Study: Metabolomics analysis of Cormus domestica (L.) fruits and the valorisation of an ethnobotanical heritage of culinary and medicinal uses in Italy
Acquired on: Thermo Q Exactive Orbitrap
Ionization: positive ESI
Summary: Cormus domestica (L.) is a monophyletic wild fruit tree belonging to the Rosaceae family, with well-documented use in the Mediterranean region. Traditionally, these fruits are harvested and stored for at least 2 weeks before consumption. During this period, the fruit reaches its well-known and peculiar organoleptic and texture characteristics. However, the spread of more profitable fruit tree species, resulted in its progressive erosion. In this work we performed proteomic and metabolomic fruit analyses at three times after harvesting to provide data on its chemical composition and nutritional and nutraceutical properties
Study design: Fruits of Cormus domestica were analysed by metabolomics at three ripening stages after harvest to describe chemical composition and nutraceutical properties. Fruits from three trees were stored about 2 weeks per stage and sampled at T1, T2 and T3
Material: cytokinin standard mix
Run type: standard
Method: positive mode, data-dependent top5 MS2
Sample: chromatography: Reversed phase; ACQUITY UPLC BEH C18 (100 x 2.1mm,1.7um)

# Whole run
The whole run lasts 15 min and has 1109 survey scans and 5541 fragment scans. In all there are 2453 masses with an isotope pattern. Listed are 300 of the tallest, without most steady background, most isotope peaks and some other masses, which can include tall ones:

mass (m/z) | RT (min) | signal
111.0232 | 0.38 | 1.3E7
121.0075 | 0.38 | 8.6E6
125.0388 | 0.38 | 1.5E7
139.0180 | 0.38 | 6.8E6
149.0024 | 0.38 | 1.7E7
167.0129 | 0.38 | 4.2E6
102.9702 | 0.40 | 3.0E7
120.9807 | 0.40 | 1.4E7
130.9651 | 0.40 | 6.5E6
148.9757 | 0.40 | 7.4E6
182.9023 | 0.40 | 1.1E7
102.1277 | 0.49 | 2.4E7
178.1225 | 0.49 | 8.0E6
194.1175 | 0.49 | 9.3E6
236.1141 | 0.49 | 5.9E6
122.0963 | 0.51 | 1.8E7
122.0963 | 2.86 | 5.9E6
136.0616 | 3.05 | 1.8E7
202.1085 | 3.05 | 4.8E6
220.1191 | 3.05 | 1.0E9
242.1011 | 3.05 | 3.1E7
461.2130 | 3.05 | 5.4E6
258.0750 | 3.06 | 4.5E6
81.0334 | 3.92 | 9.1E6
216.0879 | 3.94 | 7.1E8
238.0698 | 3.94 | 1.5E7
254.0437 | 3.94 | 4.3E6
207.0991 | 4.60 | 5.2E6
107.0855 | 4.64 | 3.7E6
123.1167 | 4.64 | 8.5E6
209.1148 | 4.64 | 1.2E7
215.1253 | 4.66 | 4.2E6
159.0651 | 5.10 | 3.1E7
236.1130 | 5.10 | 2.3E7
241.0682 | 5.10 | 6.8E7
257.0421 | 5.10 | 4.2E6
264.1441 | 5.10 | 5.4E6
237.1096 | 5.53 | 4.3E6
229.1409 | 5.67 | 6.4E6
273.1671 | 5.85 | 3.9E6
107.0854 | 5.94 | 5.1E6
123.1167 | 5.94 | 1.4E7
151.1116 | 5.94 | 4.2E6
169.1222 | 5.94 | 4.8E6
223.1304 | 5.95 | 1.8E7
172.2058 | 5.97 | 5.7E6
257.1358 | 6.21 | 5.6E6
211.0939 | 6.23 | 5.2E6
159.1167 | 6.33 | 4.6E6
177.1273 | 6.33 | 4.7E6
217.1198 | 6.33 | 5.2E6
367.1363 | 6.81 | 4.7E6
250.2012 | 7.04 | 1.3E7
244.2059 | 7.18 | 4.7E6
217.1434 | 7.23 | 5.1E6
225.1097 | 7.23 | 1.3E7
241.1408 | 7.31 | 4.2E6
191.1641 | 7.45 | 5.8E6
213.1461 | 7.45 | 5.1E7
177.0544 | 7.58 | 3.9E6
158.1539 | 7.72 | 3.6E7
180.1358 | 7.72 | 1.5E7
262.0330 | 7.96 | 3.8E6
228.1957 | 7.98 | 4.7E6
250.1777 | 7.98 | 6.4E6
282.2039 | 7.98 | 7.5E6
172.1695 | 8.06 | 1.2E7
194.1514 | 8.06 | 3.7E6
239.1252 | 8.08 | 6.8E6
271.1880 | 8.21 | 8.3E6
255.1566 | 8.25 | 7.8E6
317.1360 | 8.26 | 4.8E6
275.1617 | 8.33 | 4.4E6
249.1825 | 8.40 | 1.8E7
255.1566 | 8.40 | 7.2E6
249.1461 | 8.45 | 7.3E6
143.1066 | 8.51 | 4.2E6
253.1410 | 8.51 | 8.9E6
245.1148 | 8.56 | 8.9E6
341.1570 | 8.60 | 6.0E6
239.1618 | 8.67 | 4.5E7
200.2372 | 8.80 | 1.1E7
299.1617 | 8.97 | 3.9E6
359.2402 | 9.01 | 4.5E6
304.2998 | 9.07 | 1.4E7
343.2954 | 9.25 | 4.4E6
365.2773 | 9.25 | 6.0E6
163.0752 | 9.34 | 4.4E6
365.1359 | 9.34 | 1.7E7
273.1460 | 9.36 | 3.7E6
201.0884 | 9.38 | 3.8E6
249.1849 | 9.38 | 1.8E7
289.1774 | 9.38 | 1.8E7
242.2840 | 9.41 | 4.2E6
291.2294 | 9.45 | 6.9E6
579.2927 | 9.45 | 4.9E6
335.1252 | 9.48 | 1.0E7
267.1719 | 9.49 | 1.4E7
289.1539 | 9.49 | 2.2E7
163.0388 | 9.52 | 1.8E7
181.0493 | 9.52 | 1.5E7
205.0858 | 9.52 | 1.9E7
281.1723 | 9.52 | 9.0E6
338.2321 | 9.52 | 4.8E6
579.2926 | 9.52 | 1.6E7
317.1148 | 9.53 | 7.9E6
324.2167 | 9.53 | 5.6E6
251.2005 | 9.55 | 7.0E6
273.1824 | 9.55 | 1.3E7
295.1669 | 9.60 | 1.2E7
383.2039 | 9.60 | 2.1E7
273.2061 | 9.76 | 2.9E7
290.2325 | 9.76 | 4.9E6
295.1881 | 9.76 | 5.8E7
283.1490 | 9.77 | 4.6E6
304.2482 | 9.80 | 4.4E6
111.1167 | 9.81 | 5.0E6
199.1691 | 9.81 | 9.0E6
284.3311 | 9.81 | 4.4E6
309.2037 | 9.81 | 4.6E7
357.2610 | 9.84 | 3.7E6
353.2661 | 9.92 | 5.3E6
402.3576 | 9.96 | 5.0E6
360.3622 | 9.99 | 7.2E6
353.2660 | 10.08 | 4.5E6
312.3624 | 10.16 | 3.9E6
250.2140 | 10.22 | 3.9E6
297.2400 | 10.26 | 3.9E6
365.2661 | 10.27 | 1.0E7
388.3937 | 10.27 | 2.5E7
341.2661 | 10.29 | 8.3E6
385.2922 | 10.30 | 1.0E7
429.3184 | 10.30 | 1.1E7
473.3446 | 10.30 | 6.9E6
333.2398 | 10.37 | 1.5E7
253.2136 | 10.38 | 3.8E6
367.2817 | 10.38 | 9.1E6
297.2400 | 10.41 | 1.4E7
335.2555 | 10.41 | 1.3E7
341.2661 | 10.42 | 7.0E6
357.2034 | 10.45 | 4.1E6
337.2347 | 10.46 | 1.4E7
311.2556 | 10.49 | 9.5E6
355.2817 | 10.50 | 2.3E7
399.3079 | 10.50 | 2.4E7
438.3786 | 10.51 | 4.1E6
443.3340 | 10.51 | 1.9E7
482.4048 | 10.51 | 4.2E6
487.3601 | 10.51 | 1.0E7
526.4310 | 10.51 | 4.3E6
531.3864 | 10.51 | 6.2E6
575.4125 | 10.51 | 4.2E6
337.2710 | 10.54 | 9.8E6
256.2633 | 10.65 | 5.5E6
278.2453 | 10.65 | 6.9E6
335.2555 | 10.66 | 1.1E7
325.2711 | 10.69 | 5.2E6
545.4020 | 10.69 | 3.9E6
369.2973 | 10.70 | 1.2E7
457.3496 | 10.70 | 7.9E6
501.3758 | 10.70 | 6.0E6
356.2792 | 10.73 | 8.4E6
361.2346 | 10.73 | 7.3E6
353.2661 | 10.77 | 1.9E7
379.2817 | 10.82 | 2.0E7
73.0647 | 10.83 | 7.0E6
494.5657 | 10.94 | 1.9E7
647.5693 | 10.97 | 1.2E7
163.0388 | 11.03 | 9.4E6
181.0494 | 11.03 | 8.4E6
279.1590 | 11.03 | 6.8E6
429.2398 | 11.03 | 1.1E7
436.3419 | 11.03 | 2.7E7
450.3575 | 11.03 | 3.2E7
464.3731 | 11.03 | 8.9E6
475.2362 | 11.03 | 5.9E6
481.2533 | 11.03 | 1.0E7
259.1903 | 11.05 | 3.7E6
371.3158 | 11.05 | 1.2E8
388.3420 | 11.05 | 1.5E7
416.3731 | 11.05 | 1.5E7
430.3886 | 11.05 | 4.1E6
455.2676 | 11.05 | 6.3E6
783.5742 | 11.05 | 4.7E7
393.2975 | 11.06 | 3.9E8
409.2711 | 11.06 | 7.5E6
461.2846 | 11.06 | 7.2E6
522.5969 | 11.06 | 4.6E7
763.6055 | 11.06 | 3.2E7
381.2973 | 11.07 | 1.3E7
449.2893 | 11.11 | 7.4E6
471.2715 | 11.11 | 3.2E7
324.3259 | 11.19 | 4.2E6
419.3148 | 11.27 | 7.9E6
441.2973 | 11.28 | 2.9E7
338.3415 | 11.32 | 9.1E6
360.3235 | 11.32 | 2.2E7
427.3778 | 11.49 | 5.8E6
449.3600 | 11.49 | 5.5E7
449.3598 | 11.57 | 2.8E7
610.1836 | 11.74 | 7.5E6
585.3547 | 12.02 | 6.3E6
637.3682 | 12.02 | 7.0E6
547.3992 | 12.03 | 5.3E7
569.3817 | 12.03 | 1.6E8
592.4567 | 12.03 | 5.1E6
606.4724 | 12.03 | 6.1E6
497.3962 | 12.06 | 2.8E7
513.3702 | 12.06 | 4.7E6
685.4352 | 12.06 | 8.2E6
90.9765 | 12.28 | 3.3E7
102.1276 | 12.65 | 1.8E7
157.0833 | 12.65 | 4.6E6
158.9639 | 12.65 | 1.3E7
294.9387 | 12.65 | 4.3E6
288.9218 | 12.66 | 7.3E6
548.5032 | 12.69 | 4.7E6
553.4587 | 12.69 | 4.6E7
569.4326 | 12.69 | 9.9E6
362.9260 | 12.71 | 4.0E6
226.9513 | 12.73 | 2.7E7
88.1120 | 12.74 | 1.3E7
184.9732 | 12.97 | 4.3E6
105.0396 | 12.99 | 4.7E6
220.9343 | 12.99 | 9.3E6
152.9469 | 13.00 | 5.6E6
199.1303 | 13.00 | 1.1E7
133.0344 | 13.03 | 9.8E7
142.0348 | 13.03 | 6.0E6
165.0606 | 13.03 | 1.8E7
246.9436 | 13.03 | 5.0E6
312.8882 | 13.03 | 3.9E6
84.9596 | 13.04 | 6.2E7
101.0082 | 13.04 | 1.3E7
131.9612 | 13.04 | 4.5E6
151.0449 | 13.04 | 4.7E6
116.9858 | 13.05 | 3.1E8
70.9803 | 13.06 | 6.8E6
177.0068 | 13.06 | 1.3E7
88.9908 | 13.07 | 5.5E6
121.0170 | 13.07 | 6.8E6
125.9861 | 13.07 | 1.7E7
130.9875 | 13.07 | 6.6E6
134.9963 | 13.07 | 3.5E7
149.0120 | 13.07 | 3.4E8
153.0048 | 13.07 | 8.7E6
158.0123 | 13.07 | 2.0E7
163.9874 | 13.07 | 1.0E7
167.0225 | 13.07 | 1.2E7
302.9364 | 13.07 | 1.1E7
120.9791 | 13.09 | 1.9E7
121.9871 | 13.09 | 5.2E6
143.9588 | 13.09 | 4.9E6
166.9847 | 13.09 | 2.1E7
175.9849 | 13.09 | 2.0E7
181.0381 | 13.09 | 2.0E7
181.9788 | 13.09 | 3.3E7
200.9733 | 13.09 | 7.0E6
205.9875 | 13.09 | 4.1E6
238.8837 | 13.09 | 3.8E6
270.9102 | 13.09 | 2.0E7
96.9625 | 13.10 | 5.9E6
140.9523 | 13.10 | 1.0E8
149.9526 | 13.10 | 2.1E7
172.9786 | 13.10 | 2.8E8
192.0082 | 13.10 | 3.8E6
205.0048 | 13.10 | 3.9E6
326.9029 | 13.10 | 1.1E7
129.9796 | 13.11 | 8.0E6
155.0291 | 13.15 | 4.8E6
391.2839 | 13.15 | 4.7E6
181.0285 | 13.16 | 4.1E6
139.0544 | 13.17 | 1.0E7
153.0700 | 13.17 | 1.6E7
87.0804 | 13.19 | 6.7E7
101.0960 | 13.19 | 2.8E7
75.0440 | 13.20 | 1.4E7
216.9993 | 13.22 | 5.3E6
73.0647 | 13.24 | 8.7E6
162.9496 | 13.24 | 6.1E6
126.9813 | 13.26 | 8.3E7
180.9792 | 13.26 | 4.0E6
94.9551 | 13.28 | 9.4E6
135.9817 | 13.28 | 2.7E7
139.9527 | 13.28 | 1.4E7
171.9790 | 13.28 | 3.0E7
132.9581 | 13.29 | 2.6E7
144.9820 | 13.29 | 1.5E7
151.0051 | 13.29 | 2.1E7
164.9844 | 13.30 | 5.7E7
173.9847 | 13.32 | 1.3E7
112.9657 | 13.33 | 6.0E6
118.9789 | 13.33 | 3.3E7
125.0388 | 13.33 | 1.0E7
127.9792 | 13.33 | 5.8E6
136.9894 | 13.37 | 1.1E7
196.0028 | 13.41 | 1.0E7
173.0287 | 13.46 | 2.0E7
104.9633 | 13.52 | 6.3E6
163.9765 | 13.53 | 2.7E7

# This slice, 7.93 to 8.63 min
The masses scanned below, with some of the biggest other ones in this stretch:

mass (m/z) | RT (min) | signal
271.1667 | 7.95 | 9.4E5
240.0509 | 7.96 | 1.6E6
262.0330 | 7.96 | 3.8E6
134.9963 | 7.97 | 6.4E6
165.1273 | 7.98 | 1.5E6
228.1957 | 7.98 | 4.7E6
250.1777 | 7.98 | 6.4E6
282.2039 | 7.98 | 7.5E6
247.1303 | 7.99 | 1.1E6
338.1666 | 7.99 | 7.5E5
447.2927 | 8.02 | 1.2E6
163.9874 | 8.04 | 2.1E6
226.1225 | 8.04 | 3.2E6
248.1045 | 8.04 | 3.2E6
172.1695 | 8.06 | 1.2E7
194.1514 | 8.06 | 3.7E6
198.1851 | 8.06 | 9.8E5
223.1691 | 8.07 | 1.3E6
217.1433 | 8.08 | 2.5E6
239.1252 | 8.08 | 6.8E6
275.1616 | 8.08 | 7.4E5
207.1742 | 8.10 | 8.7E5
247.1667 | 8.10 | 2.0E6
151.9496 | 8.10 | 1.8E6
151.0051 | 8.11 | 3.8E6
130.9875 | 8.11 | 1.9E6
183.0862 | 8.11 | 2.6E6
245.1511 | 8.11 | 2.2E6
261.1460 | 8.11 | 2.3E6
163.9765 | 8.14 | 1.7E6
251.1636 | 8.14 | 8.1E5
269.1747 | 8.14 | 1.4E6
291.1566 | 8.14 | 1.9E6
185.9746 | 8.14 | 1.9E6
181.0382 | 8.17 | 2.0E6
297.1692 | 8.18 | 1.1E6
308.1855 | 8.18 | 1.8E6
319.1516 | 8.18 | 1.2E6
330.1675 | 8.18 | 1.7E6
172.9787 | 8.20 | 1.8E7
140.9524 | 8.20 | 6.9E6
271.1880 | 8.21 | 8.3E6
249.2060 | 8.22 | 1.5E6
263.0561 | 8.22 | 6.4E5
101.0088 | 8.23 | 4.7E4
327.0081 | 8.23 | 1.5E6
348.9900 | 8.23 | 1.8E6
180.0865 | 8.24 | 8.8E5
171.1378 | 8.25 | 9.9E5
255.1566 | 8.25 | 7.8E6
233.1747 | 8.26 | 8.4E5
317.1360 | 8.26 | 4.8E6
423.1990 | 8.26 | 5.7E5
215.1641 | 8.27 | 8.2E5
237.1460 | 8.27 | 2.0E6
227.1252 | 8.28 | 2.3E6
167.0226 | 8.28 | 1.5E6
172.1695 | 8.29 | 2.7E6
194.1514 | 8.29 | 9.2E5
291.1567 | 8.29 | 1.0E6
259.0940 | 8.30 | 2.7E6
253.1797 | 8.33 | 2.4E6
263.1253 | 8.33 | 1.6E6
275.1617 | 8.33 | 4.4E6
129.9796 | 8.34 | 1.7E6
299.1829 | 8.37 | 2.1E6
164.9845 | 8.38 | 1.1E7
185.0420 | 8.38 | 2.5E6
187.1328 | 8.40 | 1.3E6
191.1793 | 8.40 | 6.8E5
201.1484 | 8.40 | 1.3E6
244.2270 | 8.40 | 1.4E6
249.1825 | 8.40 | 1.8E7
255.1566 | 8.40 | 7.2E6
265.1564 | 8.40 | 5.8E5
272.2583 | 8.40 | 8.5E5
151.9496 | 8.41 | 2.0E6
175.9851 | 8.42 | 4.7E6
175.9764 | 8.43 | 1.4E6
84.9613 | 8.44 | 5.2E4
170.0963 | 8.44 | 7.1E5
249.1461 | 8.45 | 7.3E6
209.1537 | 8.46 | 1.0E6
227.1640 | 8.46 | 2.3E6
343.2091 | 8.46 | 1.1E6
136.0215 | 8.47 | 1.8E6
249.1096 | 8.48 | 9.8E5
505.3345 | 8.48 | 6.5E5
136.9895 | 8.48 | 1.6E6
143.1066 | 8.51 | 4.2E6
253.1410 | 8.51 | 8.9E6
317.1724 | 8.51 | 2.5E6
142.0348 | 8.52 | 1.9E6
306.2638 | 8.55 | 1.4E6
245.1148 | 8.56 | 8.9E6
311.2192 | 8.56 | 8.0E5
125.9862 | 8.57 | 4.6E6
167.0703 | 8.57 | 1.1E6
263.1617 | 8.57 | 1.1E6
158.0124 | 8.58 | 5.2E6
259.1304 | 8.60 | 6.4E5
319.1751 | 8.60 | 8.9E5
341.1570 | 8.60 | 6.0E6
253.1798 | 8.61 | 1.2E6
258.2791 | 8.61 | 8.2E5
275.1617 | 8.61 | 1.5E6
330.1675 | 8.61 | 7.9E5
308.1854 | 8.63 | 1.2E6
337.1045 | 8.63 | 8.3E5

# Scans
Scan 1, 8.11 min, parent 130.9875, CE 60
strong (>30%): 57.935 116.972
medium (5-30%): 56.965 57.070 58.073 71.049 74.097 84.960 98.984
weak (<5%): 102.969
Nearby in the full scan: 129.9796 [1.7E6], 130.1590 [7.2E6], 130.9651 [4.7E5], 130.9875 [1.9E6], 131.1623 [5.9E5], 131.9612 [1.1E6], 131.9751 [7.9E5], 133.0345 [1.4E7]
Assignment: Reads as inorganic or metal-containing ion. The spectrum may be mixed.

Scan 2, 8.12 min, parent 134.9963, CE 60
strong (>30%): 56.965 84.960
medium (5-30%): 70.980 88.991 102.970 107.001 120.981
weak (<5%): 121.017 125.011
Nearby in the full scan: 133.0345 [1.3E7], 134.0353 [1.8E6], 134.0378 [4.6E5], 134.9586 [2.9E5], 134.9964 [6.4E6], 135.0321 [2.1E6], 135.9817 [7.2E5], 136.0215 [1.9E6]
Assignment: Likely calcium adduct ion: CaC2H7O4+.

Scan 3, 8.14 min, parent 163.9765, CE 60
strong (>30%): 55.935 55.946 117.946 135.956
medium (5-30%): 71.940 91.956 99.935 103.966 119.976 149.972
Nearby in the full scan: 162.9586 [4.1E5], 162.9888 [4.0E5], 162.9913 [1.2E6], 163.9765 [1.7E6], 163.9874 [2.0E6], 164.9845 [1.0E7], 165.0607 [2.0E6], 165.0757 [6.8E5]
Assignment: Reads as inorganic or metal-containing ion. The spectrum may be mixed.

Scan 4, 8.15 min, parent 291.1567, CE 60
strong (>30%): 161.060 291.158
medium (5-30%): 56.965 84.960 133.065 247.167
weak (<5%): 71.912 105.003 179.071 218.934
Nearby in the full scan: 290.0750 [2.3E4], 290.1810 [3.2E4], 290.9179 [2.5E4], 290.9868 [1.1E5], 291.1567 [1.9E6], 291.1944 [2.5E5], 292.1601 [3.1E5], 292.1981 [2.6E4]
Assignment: Mass differences fit CO2 to 247.167.

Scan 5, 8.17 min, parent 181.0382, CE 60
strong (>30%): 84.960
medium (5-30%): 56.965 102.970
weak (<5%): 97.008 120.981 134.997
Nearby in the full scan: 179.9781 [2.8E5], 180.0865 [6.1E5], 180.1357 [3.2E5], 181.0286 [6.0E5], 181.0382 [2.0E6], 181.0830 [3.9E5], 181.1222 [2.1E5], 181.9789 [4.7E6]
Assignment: Reads as inorganic or metal-containing ion.

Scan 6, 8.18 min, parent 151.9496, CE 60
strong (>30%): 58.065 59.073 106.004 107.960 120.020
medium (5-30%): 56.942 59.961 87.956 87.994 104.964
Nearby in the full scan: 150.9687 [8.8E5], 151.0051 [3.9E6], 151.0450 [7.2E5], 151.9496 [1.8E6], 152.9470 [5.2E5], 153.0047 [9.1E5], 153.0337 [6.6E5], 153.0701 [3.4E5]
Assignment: Mass differences fit CO2 to 107.960.

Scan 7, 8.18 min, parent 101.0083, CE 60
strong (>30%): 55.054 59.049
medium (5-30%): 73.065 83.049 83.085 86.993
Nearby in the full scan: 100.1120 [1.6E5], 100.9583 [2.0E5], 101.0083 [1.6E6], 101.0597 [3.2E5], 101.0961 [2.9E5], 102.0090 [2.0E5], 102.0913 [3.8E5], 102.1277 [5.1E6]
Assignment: Unknown.

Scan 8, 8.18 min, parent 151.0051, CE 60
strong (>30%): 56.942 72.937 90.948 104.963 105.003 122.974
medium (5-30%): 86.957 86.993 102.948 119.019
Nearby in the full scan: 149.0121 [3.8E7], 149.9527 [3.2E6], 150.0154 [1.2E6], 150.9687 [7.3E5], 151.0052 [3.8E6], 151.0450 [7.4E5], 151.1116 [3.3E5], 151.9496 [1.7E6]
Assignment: Reads as inorganic or metal-containing ion.

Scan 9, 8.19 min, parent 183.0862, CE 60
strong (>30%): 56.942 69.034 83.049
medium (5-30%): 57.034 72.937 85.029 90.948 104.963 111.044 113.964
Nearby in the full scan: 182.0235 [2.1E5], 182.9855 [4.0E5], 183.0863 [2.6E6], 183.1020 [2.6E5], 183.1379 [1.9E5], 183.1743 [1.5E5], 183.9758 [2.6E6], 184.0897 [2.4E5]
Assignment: Tentative composition C6H15O6+. Another ion of the same compound would help confirm this.
Peak assignments:
- 57.034 C3H5O+
- 69.034 C4H5O+
- 83.049 C5H7O+
- 85.029 C4H5O2+
- 111.044 C6H7O2+

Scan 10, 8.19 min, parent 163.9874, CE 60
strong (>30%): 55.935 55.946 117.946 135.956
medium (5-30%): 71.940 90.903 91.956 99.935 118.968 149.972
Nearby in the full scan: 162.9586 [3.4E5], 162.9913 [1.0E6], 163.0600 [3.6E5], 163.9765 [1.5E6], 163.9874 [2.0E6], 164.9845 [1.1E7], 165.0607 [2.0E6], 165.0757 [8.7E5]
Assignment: Reads as inorganic or metal-containing ion. The spectrum may be mixed.

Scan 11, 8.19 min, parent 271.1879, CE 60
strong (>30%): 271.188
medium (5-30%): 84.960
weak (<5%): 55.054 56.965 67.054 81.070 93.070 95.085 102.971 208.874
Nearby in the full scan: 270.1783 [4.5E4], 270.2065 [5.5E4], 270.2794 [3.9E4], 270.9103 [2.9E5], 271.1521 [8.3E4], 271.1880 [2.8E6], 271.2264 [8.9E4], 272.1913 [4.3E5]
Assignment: Ion formula C13H28NaO4+; adduct and structure open. Another ion of the same compound would help confirm this.

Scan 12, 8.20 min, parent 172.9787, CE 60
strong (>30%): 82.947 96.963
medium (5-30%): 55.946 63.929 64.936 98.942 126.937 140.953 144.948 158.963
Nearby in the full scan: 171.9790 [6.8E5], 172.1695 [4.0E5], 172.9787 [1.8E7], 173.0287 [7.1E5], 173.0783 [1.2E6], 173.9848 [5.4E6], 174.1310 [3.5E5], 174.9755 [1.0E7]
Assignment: Reads as inorganic or metal-containing ion.

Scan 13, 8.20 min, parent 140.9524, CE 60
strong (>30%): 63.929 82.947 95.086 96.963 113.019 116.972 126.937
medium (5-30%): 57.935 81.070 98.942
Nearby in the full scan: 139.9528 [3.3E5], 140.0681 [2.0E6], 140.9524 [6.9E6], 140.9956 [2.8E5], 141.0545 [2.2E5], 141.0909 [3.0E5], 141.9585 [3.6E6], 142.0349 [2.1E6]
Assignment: Mass differences fit C2H2O to 98.942, CO2 to 96.963.

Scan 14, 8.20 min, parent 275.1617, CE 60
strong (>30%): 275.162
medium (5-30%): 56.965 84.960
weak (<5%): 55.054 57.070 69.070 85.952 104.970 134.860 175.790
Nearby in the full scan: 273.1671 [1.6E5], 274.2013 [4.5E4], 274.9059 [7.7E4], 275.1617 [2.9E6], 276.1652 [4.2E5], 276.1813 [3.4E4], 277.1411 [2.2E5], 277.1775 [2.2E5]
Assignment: Ion formula C15H24NaO3+; adduct and structure open. Another ion of the same compound would help confirm this.

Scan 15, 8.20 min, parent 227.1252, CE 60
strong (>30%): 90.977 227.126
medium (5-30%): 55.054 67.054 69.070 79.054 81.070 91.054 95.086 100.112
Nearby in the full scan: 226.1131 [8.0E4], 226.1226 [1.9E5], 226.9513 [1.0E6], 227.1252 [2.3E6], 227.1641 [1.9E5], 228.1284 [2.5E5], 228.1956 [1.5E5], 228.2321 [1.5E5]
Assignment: Tentative composition C10H20NaO4+. This spectrum alone may not be enough to confirm it. Much of the strong signal is not assigned to this ion.

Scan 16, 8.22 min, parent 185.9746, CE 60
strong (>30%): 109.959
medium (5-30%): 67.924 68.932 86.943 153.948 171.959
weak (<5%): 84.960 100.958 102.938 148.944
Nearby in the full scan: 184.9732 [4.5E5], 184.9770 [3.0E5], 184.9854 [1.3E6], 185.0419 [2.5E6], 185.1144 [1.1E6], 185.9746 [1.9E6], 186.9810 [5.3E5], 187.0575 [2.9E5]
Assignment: Reads as inorganic or metal-containing ion.

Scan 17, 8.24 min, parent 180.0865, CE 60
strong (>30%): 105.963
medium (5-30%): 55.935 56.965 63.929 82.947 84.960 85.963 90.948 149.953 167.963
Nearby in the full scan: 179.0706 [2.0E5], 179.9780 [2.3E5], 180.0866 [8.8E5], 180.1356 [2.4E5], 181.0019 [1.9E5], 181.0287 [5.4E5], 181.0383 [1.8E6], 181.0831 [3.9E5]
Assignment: Tentative composition C6H14NO5+. Much of the strong signal is not assigned to this ion.

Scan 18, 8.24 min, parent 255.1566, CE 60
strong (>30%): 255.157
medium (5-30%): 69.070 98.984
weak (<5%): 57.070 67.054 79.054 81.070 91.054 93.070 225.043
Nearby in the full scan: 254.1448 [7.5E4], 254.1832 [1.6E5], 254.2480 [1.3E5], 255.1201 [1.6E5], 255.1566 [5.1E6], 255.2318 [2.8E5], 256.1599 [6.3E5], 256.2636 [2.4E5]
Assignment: C12H24NaO4+; most likely C12H24O4 as [M+Na]+. No structure assigned.
Peak assignments:
- 57.070 C4H9+
- 67.054 C5H7+
- 69.070 C5H9+
- 79.054 C6H7+
- 81.070 C6H9+
- 91.054 C7H7+
- 93.070 C7H9+
- 255.157 precursor

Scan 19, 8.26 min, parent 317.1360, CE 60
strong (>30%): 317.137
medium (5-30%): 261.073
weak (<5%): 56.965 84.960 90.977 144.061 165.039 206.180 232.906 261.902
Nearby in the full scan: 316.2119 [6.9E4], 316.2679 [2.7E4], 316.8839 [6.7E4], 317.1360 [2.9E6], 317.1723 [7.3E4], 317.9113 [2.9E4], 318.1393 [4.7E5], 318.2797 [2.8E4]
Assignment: Tentative composition C16H22NaO5+. This scan alone may not settle the call.

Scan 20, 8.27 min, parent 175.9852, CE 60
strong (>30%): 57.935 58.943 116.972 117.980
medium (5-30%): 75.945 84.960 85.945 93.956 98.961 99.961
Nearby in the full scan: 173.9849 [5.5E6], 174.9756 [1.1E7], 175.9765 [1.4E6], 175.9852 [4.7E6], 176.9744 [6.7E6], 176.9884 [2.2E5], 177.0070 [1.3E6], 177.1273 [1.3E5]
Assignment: Reads as inorganic or metal-containing ion.

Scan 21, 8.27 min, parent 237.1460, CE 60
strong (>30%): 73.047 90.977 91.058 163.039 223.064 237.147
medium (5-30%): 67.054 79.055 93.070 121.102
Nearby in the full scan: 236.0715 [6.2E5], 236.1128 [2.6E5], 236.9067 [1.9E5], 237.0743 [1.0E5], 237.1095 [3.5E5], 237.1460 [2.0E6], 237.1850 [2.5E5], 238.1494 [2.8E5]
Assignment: Tentative composition C12H22NaO3+.

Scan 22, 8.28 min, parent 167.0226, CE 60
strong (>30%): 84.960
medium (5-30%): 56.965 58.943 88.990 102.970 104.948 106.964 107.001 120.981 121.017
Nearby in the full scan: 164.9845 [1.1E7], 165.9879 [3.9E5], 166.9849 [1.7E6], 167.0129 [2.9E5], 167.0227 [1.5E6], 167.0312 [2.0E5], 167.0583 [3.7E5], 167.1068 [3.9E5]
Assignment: Reads as inorganic or metal-containing ion. The spectrum may be mixed.

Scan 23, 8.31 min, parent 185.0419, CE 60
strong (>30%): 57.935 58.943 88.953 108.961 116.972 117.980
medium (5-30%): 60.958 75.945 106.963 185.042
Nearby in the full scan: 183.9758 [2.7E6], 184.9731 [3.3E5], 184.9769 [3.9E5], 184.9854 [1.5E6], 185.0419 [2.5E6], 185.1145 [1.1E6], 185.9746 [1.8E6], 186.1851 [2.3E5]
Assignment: Reads as inorganic or metal-containing ion. The spectrum may be mixed.

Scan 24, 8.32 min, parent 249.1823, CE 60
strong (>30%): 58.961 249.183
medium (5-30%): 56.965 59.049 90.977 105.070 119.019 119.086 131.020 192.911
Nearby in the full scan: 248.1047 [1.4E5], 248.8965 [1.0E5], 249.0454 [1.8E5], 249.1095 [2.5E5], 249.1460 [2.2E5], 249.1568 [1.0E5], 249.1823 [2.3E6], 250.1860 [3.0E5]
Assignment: Ion formula C14H26NaO2+; adduct and structure open. Another ion of the same compound would help confirm this.

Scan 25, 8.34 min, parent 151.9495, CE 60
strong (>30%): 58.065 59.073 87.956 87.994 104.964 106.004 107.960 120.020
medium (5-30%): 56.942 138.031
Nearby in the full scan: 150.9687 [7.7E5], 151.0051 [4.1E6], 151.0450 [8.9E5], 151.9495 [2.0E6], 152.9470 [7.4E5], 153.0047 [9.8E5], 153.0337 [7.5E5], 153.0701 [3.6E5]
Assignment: Mass differences fit CO2 to 107.960.

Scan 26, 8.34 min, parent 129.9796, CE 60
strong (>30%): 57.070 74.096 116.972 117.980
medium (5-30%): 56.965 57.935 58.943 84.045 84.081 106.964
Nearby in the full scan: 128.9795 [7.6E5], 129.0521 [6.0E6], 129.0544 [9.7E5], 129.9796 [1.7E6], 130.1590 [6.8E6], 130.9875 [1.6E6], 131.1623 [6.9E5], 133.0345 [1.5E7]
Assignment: Not annotated. The spectrum may be mixed.

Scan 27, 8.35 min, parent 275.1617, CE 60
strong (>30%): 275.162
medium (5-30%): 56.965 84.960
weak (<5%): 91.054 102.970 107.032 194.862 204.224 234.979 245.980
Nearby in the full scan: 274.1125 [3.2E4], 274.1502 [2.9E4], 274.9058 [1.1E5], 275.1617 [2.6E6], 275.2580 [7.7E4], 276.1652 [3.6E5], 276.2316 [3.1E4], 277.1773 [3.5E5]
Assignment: Ion formula C15H24NaO3+; adduct and structure open. Another ion of the same compound would help confirm this.

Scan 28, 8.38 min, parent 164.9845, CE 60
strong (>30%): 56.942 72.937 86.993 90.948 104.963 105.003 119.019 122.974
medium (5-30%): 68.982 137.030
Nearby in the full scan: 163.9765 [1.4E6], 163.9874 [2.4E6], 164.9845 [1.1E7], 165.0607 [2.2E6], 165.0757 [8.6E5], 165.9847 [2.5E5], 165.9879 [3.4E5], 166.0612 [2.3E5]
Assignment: Reads as inorganic or metal-containing ion.

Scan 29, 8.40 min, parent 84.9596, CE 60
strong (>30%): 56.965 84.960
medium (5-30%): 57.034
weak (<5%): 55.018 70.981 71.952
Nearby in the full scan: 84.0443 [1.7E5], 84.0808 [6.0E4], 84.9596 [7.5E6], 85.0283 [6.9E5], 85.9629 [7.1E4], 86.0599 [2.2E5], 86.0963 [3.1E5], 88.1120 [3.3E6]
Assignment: Reads as inorganic or metal-containing ion.

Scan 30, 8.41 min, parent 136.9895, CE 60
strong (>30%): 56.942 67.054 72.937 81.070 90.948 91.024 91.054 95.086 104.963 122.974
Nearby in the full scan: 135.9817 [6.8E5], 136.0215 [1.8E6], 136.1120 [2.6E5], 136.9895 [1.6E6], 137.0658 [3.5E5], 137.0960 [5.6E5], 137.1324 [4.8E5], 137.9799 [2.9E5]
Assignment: Reads as inorganic or metal-containing ion. The spectrum may be mixed.

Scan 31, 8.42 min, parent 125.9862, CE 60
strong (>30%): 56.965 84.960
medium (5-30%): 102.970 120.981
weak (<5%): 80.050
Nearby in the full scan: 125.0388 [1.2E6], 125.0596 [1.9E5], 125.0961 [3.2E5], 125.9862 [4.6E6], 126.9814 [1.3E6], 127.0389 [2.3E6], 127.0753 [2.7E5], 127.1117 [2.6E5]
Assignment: Likely calcium adduct ion: CaC3H4NO2+.

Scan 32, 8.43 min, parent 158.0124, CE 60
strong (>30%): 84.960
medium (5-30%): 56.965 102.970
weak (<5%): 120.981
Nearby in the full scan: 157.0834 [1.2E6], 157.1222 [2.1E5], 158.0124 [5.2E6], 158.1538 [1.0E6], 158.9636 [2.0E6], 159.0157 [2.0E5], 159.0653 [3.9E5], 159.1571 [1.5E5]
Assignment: Reads as inorganic or metal-containing ion.

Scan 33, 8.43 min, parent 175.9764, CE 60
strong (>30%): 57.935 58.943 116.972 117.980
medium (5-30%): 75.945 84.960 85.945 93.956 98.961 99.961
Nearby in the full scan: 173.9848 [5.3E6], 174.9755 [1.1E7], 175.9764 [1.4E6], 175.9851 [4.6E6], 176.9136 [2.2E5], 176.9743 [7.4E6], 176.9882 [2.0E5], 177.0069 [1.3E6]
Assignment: Reads as inorganic or metal-containing ion. The spectrum may be mixed.

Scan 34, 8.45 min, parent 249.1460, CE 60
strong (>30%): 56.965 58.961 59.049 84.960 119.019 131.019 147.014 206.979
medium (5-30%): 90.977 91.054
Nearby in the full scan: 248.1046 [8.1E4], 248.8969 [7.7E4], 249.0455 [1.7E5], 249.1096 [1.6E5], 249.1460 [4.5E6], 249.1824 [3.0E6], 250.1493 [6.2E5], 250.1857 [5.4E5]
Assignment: Ion formula C13H22NaO3+; adduct and structure open. Another ion of the same compound would help confirm this.

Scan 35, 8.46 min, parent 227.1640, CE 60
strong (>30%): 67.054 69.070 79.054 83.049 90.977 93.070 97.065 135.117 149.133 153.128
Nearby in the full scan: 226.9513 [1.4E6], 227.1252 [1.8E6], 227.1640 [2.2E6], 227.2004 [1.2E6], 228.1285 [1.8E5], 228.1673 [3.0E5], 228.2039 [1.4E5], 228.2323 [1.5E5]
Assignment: Formula C13H22O3, ion [M+H]+. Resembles Methyl dihydrojasmonate, cis-(+)- (CCCCCC1C(=O)CCC1CC(=O)OC) but not peak for peak; possibly an isomer. Class: Lipids and lipid-like molecules / Fatty Acyls.
Peak assignments:
- 67.054 C5H7+
- 69.070 C5H9+
- 79.054 C6H7+
- 83.049 C5H7O+
- 93.070 C7H9+
- 97.065 C6H9O+
- 135.117 C10H15+ (loss of C3H8O3)
- 149.133 C11H17+ (loss of C2H6O3)
- 153.128 C10H17O+ (loss of C3H6O2)

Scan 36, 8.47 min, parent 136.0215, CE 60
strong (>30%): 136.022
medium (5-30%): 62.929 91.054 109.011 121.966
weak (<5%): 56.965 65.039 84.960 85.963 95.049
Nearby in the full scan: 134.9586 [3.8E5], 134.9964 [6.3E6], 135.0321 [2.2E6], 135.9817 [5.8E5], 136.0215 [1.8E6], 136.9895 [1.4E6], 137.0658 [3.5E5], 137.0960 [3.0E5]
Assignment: Tentative composition C7H6NS+.

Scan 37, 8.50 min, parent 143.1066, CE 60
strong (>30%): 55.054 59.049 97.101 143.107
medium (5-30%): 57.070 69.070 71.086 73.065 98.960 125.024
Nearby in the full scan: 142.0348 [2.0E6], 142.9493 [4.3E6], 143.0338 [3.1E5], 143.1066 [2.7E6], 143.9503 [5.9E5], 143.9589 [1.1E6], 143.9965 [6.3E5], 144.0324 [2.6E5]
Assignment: C8H15O2+; most likely C8H14O2 as [M+H]+. No structure assigned. The spectrum may be mixed.
Peak assignments:
- 55.054 C4H7+ (loss of C4H8O2)
- 57.070 C4H9+ (loss of C4H6O2)
- 59.049 C3H7O+ (loss of C5H8O)
- 69.070 C5H9+ (loss of C3H6O2)
- 71.086 C5H11+ (loss of C3H4O2)
- 73.065 C4H9O+ (loss of C4H6O)
- 97.101 C7H13+ (loss of CH2O2)
- 143.107 precursor

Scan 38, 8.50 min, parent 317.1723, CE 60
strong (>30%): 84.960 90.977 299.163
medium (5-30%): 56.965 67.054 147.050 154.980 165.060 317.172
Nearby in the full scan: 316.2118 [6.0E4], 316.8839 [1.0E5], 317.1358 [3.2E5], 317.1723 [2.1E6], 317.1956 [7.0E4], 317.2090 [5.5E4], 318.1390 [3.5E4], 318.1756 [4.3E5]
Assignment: Mass differences fit H2O to 299.163.

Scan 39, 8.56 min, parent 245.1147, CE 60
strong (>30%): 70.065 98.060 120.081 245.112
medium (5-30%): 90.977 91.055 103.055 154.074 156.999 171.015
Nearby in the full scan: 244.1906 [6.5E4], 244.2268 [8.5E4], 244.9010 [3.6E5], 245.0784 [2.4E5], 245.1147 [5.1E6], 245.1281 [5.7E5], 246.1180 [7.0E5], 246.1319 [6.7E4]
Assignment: No confident match or formula.

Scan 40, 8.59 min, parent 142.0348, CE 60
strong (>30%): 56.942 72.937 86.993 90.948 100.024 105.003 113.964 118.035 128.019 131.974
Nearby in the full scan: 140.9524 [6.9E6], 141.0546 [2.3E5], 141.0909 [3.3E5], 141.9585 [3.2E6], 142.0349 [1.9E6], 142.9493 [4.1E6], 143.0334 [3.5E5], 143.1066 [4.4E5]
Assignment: Mass differences fit C2H2O to 100.024. The spectrum may be mixed.

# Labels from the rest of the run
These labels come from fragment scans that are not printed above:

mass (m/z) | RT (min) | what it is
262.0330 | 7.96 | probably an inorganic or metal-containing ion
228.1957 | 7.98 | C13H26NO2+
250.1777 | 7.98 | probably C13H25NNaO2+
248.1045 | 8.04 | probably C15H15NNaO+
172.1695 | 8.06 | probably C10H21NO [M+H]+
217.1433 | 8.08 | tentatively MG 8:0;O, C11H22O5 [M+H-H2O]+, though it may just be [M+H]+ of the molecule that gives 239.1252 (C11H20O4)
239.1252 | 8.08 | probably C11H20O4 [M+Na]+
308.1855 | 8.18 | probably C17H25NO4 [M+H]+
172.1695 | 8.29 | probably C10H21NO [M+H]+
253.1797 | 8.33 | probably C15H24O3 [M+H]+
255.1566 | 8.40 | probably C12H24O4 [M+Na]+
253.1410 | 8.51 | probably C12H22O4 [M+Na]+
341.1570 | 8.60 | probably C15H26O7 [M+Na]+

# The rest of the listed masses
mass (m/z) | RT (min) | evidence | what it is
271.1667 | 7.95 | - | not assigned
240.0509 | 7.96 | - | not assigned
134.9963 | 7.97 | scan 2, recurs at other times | probably a calcium adduct ion (perhaps background, or a peak's tail)
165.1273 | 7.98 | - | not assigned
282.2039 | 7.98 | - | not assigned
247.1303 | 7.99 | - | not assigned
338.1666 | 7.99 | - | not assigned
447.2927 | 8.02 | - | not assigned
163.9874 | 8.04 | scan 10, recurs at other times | probably an inorganic or metal-containing ion (perhaps background, or a peak's tail)
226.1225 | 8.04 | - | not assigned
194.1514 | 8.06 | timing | probably [M+Na]+ of the molecule that gives 172.1695 (C10H21NO)
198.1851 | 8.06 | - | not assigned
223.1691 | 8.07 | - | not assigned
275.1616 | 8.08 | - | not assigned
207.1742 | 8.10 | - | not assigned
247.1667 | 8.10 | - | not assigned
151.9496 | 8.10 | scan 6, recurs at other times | not assigned (perhaps background, or a peak's tail)
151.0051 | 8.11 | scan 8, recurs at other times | probably an inorganic or metal-containing ion (perhaps background, or a peak's tail)
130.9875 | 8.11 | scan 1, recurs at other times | probably an inorganic or metal-containing ion (perhaps background, or a peak's tail)
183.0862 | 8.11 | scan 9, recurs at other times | tentatively C6H15O6+ (perhaps background, or a peak's tail)
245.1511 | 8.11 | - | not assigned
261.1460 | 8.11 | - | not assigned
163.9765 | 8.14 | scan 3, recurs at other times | probably an inorganic or metal-containing ion (perhaps background, or a peak's tail)
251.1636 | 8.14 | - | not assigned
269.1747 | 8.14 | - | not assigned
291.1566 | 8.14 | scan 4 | not assigned
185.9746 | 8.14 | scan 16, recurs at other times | probably an inorganic or metal-containing ion (perhaps background, or a peak's tail)
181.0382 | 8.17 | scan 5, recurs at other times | probably an inorganic or metal-containing ion (perhaps background, or a peak's tail)
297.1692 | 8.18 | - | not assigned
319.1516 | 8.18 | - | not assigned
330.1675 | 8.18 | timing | probably [M+Na]+ of the molecule that gives 308.1855 (C17H25NO4)
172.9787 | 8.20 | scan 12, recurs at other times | probably an inorganic or metal-containing ion (perhaps background, or a peak's tail)
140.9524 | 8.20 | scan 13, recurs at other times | not assigned (perhaps background, or a peak's tail)
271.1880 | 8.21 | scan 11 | probably C13H28NaO4+
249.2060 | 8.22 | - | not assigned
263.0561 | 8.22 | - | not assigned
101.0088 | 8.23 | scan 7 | not assigned
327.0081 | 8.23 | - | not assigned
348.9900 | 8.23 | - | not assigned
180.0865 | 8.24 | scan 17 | tentatively C6H14NO5+ (the spectrum may be mixed)
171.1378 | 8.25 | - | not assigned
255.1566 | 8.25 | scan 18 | probably C12H24O4 [M+Na]+
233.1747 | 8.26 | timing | probably [M+H]+ of the molecule that gives 255.1566 (C12H24O4)
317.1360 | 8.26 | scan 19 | tentatively C16H22NaO5+
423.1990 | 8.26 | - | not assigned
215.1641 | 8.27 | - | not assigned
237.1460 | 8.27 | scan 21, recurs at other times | tentatively C12H22NaO3+ (perhaps background, or a peak's tail)
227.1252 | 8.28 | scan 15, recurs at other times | tentatively C10H20NaO4+ (the spectrum may be mixed) (perhaps background, or a peak's tail)
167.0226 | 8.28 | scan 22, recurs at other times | probably an inorganic or metal-containing ion (perhaps background, or a peak's tail)
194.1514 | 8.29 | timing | probably [M+Na]+ of the molecule that gives 172.1695 (C10H21NO)
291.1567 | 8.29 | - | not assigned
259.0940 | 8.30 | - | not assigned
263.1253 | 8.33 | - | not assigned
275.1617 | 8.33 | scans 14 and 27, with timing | probably [M+Na]+ of the molecule that gives 253.1797 (C15H24O3)
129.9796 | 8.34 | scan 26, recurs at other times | not assigned (perhaps background, or a peak's tail)
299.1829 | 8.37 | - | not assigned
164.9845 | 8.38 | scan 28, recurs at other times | probably an inorganic or metal-containing ion (perhaps background, or a peak's tail)
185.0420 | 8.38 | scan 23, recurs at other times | probably an inorganic or metal-containing ion (perhaps background, or a peak's tail)
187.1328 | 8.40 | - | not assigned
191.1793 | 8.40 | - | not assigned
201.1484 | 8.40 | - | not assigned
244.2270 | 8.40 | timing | probably [M+NH4]+ of the molecule that gives 249.1825 (C14H26O2)
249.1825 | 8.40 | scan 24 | probably C14H26NaO2+, which with 244.2270 and 265.1564 fits [M+Na]+ of C14H26O2
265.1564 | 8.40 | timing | probably [M+K]+ of the molecule that gives 249.1825 (C14H26O2)
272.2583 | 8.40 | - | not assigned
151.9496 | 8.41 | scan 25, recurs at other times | not assigned (perhaps background, or a peak's tail)
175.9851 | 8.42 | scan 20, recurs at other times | probably an inorganic or metal-containing ion (perhaps background, or a peak's tail)
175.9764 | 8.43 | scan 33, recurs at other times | probably an inorganic or metal-containing ion (perhaps background, or a peak's tail)
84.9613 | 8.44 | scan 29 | probably an inorganic or metal-containing ion
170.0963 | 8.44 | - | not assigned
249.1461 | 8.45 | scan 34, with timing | probably [M+Na]+ of the molecule that gives 227.1640 (tentatively Methyl dihydrojasmonate, cis-(+)- or an isomer)
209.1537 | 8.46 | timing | probably [M+H-H2O]+ of the molecule that gives 227.1640 (tentatively Methyl dihydrojasmonate, cis-(+)- or an isomer)
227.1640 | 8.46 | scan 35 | tentatively Methyl dihydrojasmonate, cis-(+)- or an isomer, C13H22O3 [M+H]+
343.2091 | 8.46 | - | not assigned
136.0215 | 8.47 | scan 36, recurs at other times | tentatively C7H6NS+ (perhaps background, or a peak's tail)
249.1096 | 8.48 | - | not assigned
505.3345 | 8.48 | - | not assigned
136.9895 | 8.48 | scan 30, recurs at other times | probably an inorganic or metal-containing ion (perhaps background, or a peak's tail)
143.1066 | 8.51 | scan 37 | probably C8H14O2 [M+H]+ (the spectrum may be mixed)
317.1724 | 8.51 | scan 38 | not assigned
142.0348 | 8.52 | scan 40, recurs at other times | not assigned (perhaps background, or a peak's tail)
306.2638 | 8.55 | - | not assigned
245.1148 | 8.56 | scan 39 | not assigned
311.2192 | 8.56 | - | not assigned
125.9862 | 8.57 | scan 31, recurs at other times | probably a calcium adduct ion (perhaps background, or a peak's tail)
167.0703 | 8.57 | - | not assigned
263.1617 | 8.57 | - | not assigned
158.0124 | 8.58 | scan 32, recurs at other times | probably an inorganic or metal-containing ion (perhaps background, or a peak's tail)
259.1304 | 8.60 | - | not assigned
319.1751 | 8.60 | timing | probably [M+H]+ of the molecule that gives 341.1570 (C15H26O7)
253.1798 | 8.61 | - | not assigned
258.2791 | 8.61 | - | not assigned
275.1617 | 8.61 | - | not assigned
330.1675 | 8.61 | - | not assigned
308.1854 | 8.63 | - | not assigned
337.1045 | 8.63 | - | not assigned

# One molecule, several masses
- At 8.06 min, 2 masses probably come from one molecule, C10H21NO: 172.1695 [M+H]+ and 194.1514 [M+Na]+.
- At 8.18 min, 2 masses probably come from one molecule, C17H25NO4: 308.1855 [M+H]+ and 330.1675 [M+Na]+.
- At 8.25 min, 2 masses probably come from one molecule, C12H24O4: 255.1566 [M+Na]+ and 233.1747 [M+H]+.
- At 8.29 min, 2 masses probably come from one molecule, C10H21NO: 172.1695 [M+H]+ and 194.1514 [M+Na]+.
- At 8.33 min, 2 masses probably come from one molecule, C15H24O3: 253.1797 [M+H]+ and 275.1617 [M+Na]+.
- At 8.40 min, 3 masses probably come from one molecule, C14H26O2: 249.1825 [M+Na]+, 244.2270 [M+NH4]+ and 265.1564 [M+K]+.
- At 8.46 min, 3 masses probably come from one molecule, tentatively Methyl dihydrojasmonate, cis-(+)- or an isomer (C13H22O3): 227.1640 [M+H]+, 249.1461 [M+Na]+ and 209.1537 [M+H-H2O]+.
- At 8.60 min, 2 masses probably come from one molecule, C15H26O7: 341.1570 [M+Na]+ and 319.1751 [M+H]+.